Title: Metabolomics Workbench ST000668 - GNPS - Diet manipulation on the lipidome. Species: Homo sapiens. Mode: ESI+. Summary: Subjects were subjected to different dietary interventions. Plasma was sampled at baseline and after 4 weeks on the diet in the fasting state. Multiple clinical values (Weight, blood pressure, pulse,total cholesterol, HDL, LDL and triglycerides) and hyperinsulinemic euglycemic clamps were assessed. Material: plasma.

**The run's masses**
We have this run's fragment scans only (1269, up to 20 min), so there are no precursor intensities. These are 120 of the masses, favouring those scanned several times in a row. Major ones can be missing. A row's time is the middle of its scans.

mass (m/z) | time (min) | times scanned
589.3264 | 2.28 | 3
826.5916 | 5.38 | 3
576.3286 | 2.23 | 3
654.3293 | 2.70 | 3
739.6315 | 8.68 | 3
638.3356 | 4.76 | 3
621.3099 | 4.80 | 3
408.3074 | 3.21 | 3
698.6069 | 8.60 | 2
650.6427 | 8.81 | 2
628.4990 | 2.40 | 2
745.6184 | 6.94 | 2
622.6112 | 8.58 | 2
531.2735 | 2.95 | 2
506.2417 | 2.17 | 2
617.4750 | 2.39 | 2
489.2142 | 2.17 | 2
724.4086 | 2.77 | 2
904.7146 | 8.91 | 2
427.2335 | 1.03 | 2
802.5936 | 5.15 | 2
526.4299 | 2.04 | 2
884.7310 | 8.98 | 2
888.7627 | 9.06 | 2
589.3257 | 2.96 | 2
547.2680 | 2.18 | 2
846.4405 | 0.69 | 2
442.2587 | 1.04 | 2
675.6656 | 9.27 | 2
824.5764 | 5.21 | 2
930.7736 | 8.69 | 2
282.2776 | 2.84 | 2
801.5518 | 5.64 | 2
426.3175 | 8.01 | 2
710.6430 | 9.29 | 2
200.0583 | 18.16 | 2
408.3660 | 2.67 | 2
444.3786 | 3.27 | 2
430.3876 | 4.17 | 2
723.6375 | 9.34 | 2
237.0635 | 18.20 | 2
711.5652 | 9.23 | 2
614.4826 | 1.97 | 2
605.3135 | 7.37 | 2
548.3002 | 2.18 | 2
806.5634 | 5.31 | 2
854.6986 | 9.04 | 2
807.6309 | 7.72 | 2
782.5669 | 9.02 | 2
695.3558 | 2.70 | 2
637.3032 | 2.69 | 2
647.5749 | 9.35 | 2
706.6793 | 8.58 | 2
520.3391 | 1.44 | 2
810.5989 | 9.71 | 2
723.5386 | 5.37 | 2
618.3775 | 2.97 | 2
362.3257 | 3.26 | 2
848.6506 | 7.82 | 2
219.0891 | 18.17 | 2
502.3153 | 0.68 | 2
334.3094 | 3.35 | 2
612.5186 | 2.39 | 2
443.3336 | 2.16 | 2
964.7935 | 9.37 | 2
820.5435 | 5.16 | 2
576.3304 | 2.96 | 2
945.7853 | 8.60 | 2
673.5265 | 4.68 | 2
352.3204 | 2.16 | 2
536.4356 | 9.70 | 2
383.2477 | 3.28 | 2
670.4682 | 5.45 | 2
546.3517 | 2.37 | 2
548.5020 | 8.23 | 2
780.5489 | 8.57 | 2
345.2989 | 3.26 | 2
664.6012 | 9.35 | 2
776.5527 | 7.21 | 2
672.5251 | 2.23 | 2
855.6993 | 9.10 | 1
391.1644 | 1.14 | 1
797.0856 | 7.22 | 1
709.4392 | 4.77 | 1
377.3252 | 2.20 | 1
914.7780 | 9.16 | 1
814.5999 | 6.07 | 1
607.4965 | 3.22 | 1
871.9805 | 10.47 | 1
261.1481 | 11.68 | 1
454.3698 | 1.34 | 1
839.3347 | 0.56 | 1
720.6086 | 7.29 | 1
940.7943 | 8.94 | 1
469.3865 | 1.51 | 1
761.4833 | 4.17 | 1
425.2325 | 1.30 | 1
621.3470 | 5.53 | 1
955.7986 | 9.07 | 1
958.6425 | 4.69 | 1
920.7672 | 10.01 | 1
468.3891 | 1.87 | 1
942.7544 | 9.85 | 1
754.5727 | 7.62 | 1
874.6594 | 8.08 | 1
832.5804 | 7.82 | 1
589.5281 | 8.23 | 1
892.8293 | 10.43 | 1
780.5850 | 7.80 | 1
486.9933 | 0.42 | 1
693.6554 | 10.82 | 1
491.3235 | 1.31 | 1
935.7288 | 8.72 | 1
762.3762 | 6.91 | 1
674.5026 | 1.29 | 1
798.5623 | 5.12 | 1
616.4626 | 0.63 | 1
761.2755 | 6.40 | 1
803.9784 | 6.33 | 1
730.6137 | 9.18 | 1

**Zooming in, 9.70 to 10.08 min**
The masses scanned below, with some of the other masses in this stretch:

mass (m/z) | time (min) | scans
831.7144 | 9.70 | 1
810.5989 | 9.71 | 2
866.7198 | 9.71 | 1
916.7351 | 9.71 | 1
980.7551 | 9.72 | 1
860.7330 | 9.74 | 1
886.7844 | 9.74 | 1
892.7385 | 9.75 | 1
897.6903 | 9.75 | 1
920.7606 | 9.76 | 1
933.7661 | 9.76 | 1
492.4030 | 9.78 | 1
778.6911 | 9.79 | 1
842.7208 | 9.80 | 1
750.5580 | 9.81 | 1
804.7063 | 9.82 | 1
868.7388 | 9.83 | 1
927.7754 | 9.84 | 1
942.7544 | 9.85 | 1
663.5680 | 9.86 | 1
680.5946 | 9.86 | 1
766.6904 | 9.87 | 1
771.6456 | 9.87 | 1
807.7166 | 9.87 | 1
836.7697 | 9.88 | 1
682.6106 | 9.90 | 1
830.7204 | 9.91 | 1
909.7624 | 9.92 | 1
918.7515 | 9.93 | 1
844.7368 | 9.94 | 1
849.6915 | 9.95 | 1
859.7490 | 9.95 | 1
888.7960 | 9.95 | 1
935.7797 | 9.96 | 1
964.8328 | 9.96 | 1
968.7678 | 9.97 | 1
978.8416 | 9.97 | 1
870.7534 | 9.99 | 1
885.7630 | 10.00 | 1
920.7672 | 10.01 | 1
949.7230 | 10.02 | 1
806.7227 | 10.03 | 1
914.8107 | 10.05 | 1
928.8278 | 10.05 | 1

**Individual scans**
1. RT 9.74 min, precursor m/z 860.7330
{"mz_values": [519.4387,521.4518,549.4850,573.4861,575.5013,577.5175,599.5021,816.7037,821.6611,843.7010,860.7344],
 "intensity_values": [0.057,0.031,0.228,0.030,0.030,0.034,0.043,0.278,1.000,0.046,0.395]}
Ion formula probably C53H98NO7+. The call may need more than this one scan. Some main peaks are unassigned, so the spectrum may be mixed.

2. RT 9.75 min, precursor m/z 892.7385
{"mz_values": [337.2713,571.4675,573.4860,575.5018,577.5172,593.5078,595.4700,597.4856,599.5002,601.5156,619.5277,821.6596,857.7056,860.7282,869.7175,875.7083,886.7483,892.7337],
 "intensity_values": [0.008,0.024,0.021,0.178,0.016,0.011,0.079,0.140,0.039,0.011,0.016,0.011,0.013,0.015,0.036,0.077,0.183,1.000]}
Level 3: TG 54:8 | C57H94O6 | [M+NH4]+.
Fragment ions:
- m/z 892.7337 C57H98NO6+ (precursor)
- m/z 875.7083 C57H95O6+ (NH3 lost)
- m/z 821.6596 C53H89O6+ (C4H9N lost)
- m/z 619.5277 C39H71O5+
- m/z 601.5156 C39H69O4+
- m/z 599.5002 C39H67O4+
- m/z 597.4856 C39H65O4+
- m/z 595.4700 C39H63O4+
- m/z 577.5172 C37H69O4+
- m/z 575.5018 C37H67O4+
- m/z 573.4860 C37H65O4+
- m/z 571.4675 C37H63O4+
- m/z 337.2713 C21H37O3+

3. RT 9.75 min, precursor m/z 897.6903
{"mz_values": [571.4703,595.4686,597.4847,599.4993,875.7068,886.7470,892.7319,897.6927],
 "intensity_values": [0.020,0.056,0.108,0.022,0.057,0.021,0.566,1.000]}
Elutes with scan 2, and together they fit one molecule, C57H94O6, as [M+NH4]+ there and [M+Na]+ here. That would make the ion C57H94NaO6+.

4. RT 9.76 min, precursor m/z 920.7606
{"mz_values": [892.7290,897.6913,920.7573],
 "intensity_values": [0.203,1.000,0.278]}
Ion formula probably C59H100NO6+. The selected precursor is its M+2 isotope peak.

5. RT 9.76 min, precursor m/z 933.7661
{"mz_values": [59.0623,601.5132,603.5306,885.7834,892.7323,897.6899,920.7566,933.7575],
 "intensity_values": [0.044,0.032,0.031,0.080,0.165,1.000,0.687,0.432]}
Ion formula probably C59H101N2O6+. Another ion of the same compound would help confirm this.

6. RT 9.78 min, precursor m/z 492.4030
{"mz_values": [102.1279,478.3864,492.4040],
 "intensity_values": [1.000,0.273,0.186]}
Ion formula probably C30H54NO4+.
Fragment ions:
- m/z 492.4040 C30H54NO4+ (precursor)
- m/z 478.3864 C29H52NO4+ (CH2 lost)
- m/z 102.1279 C6H16N+

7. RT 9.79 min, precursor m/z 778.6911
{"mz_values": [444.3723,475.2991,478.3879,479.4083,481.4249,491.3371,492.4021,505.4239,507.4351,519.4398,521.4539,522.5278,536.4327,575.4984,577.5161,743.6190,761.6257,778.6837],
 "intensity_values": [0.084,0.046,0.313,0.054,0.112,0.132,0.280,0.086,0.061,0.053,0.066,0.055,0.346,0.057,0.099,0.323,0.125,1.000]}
Ion formula probably C48H92NO6+.
Fragment ions:
- m/z 778.6837 C48H92NO6+ (precursor)
- m/z 577.5161 C37H69O4+
- m/z 575.4984 C37H67O4+
- m/z 536.4327 C32H58NO5+
- m/z 521.4539 C33H61O4+
- m/z 519.4398 C33H59O4+
- m/z 505.4239 C32H57O4+
- m/z 492.4021 C30H54NO4+
- m/z 481.4249 C30H57O4+
- m/z 479.4083 C30H55O4+
- m/z 478.3879 C29H52NO4+

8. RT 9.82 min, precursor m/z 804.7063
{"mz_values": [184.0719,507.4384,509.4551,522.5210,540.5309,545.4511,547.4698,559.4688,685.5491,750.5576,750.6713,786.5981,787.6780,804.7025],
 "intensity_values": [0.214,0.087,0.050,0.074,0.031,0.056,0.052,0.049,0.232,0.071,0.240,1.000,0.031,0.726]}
Ion formula probably C50H94NO6+.

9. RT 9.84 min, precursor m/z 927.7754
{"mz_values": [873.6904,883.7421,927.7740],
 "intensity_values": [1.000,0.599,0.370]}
Ion formula probably C57H103N2O7+. Another ion of the same compound would help confirm this. Some main peaks are unassigned, so the spectrum may be mixed.

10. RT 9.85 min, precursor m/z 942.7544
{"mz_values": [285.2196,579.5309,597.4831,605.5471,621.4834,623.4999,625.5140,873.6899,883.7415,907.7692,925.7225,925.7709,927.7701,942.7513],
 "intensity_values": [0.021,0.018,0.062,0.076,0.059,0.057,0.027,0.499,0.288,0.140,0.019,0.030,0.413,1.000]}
Ion formula probably C61H100NO6+.
Fragment ions:
- m/z 942.7513 C61H100NO6+ (precursor)
- m/z 883.7415 C59H97NO4+•
- m/z 873.6899 C57H93O6+ (C4H7N lost)
- m/z 625.5140 C41H69O4+
- m/z 623.4999 C41H67O4+
- m/z 621.4834 C41H65O4+
- m/z 605.5471 C39H73O4+
- m/z 597.4831 C39H65O4+
- m/z 285.2196 C20H29O+

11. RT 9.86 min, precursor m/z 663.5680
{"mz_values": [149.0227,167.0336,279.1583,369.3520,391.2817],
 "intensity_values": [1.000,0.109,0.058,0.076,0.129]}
C45H75O3+; most likely C45H74O3 as [M+H]+. No structure assigned. Likely class: Steroids and steroid derivatives.
Fragment ions:
- m/z 369.3520 C27H45+
- m/z 149.0227 C8H5O3+

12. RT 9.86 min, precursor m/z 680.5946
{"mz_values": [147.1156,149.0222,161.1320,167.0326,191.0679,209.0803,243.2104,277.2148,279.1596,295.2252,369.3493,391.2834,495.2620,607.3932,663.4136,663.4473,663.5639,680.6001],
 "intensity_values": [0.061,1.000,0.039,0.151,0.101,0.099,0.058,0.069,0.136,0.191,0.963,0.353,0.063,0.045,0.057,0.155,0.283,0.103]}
Appears at about the same time as scan 11, and the two masses fit one molecule, C45H74O3, as [M+H]+ there and [M+NH4]+ here. That would make the ion C45H78NO3+.
Fragment ions:
- m/z 680.6001 C45H78NO3+ (precursor)
- m/z 369.3493 C27H45+
- m/z 295.2252 C18H31O3+
- m/z 279.1596 C19H21NO+•
- m/z 277.2148 C18H29O2+
- m/z 243.2104 C18H27+
- m/z 149.0222 C8H5O3+
- m/z 147.1156 C11H15+

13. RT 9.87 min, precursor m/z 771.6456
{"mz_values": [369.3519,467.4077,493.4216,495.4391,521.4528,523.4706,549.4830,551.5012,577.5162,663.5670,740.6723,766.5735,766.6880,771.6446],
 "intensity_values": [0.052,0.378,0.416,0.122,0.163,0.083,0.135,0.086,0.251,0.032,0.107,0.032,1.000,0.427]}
Ion formula probably C47H88NaO6+. Another ion of the same compound would help confirm this.
Fragment ions:
- m/z 771.6446 C47H88NaO6+ (precursor)
- m/z 369.3519 C27H45+

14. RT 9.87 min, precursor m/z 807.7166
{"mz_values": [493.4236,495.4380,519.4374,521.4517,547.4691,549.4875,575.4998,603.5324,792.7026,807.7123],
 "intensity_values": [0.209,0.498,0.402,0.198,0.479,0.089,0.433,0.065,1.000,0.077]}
Ion formula probably C49H95N2O6+. Another ion of the same compound would help confirm this.
Fragment ions:
- m/z 807.7123 C49H95N2O6+ (precursor)
- m/z 549.4875 C35H65O4+
- m/z 495.4380 C31H59O4+
- m/z 493.4236 C31H57O4+

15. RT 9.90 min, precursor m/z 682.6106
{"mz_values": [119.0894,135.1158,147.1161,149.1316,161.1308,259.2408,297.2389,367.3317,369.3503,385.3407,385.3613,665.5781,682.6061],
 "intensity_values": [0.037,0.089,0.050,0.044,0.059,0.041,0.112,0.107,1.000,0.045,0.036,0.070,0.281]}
Probably CE 18:2;O, C45H76O3, as [M+NH4]+. A better scan would help confirm this.
Fragment ions:
- m/z 682.6061 C45H80NO3+ (precursor)
- m/z 369.3503 C27H45+
- m/z 259.2408 C19H31+
- m/z 149.1316 C11H17+
- m/z 147.1161 C11H15+
- m/z 135.1158 C10H15+

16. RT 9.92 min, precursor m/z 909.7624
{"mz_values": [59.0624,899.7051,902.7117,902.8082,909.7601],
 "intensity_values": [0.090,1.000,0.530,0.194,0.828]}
Ion formula probably C57H101N2O6+. Another ion of the same compound would help confirm this. Some main peaks are unassigned, so the spectrum may be mixed.

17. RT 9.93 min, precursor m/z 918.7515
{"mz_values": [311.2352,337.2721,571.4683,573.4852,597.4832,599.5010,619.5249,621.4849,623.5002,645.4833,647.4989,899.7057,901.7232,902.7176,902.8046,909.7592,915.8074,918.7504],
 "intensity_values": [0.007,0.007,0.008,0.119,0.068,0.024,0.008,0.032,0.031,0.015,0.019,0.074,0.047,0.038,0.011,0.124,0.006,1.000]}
Composition C59H100NO6+; not identified further. Likely class: Glycerolipids.
Fragment ions:
- m/z 918.7504 C59H100NO6+ (precursor)
- m/z 902.7176 C58H96NO6+ (CH4 lost)
- m/z 901.7232 C59H97O6+ (NH3 lost)
- m/z 647.4989 C43H67O4+
- m/z 645.4833 C43H65O4+
- m/z 623.5002 C41H67O4+
- m/z 621.4849 C41H65O4+
- m/z 619.5249 C39H71O5+
- m/z 599.5010 C39H67O4+
- m/z 597.4832 C39H65O4+
- m/z 573.4852 C37H65O4+
- m/z 571.4683 C37H63O4+
- m/z 337.2721 C21H37O3+
- m/z 311.2352 C22H31O+

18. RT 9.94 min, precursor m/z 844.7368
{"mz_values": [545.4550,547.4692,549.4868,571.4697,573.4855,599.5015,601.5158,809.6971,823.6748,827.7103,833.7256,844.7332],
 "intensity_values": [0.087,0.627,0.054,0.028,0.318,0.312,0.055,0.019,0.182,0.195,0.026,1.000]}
Level 3: TG 50:4 | C53H94O6 | [M+NH4]+.
Fragment ions:
- m/z 844.7332 C53H98NO6+ (precursor)
- m/z 827.7103 C53H95O6+ (NH3 lost)
- m/z 601.5158 C39H69O4+
- m/z 599.5015 C39H67O4+
- m/z 573.4855 C37H65O4+
- m/z 571.4697 C37H63O4+
- m/z 549.4868 C35H65O4+
- m/z 547.4692 C35H63O4+
- m/z 545.4550 C35H61O4+

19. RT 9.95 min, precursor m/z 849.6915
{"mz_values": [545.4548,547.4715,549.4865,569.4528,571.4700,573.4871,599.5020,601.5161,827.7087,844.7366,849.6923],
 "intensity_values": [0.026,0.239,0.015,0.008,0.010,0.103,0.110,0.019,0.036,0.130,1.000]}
Comes out with scan 18, and together they fit one molecule, C53H94O6, as [M+NH4]+ there and [M+Na]+ here. That would make the ion C53H94NaO6+.

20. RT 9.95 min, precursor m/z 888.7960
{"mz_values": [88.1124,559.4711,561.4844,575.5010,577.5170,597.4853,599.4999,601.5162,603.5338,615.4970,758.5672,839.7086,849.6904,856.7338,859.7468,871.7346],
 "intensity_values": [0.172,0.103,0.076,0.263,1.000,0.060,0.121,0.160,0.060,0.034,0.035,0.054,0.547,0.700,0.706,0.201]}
Ion formula probably C56H106NO6+. A better scan would help confirm this.

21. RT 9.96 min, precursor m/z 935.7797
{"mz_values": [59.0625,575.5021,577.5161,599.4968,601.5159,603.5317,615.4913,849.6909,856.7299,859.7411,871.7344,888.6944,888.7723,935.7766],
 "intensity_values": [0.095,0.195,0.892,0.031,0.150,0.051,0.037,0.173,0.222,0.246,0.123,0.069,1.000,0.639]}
Composition C59H103N2O6+; not identified further. Another ion of the same compound would help confirm this.
Fragment ions:
- m/z 935.7766 C59H103N2O6+ (precursor)
- m/z 871.7344 C58H97NO4+•
- m/z 859.7411 C57H97NO4+•
- m/z 856.7299 C58H96O4+•
- m/z 849.6909 C55H93O6+ (C4H10N2 lost)
- m/z 575.5021 C37H67O4+

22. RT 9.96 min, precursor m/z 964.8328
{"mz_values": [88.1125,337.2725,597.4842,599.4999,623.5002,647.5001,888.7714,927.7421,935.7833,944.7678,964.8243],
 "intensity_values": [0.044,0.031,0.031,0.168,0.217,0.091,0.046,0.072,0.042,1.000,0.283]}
Ion formula probably C62H110NO6+. Some main peaks are unassigned, so the spectrum may be mixed.

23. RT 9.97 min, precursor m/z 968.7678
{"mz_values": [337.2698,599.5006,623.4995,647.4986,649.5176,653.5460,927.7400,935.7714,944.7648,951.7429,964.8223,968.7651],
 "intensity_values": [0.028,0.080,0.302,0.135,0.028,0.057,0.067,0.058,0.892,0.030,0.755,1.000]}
Composition C63H102NO6+; not identified further.

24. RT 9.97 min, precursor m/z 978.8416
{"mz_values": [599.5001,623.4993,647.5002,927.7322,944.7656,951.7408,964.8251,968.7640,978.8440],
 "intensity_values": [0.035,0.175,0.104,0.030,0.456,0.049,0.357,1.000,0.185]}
Ion formula probably C63H112NO6+. A better scan would help confirm this. Some main peaks are unassigned, so the spectrum may be mixed.

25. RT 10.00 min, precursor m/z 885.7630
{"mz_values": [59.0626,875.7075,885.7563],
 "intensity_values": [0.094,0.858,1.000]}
Ion formula probably C55H101N2O6+. Another ion of the same compound would help confirm this.

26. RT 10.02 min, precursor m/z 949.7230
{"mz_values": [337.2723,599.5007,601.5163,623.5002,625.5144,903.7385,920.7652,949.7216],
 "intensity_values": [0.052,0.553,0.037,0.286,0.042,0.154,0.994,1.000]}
Composition C61H98NaO6+; not identified further. Another ion of the same compound would help confirm this.

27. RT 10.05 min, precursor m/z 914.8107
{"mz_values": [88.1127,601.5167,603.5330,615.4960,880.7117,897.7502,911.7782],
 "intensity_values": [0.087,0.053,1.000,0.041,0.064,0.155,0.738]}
Ion formula probably C58H108NO6+.
Fragment ions:
- m/z 615.4960 C39H67O5+
- m/z 603.5330 C39H71O4+
- m/z 601.5167 C39H69O4+

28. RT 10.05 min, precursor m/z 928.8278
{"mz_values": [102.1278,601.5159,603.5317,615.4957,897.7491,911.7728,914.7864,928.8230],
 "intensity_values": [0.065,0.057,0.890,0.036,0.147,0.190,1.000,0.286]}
Ion formula probably C59H110NO6+. A better scan would help confirm this.

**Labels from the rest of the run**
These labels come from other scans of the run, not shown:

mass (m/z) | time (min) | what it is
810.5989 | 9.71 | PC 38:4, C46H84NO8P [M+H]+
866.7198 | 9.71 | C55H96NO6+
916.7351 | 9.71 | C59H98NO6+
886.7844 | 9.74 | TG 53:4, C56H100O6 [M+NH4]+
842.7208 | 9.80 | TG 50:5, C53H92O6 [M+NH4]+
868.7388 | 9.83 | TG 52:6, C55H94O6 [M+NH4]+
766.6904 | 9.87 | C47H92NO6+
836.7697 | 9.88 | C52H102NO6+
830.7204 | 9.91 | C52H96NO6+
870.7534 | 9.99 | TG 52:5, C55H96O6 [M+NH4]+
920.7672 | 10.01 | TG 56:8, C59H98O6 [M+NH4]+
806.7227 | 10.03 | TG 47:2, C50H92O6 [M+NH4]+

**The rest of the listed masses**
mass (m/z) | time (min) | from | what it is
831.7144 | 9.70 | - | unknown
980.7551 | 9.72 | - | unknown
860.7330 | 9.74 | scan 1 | tentatively C53H98NO7+ (the spectrum may be mixed)
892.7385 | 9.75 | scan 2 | TG 54:8, C57H94O6 [M+NH4]+
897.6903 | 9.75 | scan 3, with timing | probably [M+Na]+ of the molecule that gives 892.7385 (TG 54:8)
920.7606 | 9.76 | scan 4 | perhaps an isotope peak of C59H100NO6+
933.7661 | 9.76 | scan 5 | tentatively C59H101N2O6+
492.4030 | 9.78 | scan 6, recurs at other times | tentatively C30H54NO4+ (perhaps background, or a peak's tail)
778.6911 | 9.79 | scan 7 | tentatively C48H92NO6+
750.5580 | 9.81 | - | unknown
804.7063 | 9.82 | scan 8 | tentatively C50H94NO6+
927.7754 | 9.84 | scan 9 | tentatively C57H103N2O7+ (the spectrum may be mixed)
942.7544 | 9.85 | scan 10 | tentatively C61H100NO6+
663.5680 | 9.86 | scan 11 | probably C45H74O3 [M+H]+
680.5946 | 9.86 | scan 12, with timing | probably [M+NH4]+ of the molecule that gives 663.5680 (C45H74O3)
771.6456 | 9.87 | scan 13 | tentatively C47H88NaO6+
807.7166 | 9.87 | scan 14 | tentatively C49H95N2O6+
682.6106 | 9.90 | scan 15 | likely CE 18:2;O, C45H76O3 [M+NH4]+
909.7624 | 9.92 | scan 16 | tentatively C57H101N2O6+ (the spectrum may be mixed)
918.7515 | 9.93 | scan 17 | C59H100NO6+
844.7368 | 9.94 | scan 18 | TG 50:4, C53H94O6 [M+NH4]+
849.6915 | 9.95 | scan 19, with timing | probably [M+Na]+ of the molecule that gives 844.7368 (TG 50:4)
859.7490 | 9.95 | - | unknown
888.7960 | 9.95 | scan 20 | tentatively C56H106NO6+
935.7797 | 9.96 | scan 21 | probably C59H103N2O6+
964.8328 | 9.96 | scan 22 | tentatively C62H110NO6+ (the spectrum may be mixed)
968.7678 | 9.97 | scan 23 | probably C63H102NO6+
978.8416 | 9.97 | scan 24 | tentatively C63H112NO6+ (the spectrum may be mixed)
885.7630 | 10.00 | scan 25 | tentatively C55H101N2O6+
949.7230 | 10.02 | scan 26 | probably C61H98NaO6+
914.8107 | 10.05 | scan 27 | tentatively C58H108NO6+
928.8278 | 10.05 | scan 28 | tentatively C59H110NO6+

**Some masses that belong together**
- At 9.75 min, 2 masses probably come from one molecule, TG 54:8 (C57H94O6): 892.7385 [M+NH4]+ and 897.6903 [M+Na]+.
- At 9.86 min, 2 masses probably come from one molecule, C45H74O3: 663.5680 [M+H]+ and 680.5946 [M+NH4]+.
- At 9.94 min, 2 masses probably come from one molecule, TG 50:4 (C53H94O6): 844.7368 [M+NH4]+ and 849.6915 [M+Na]+.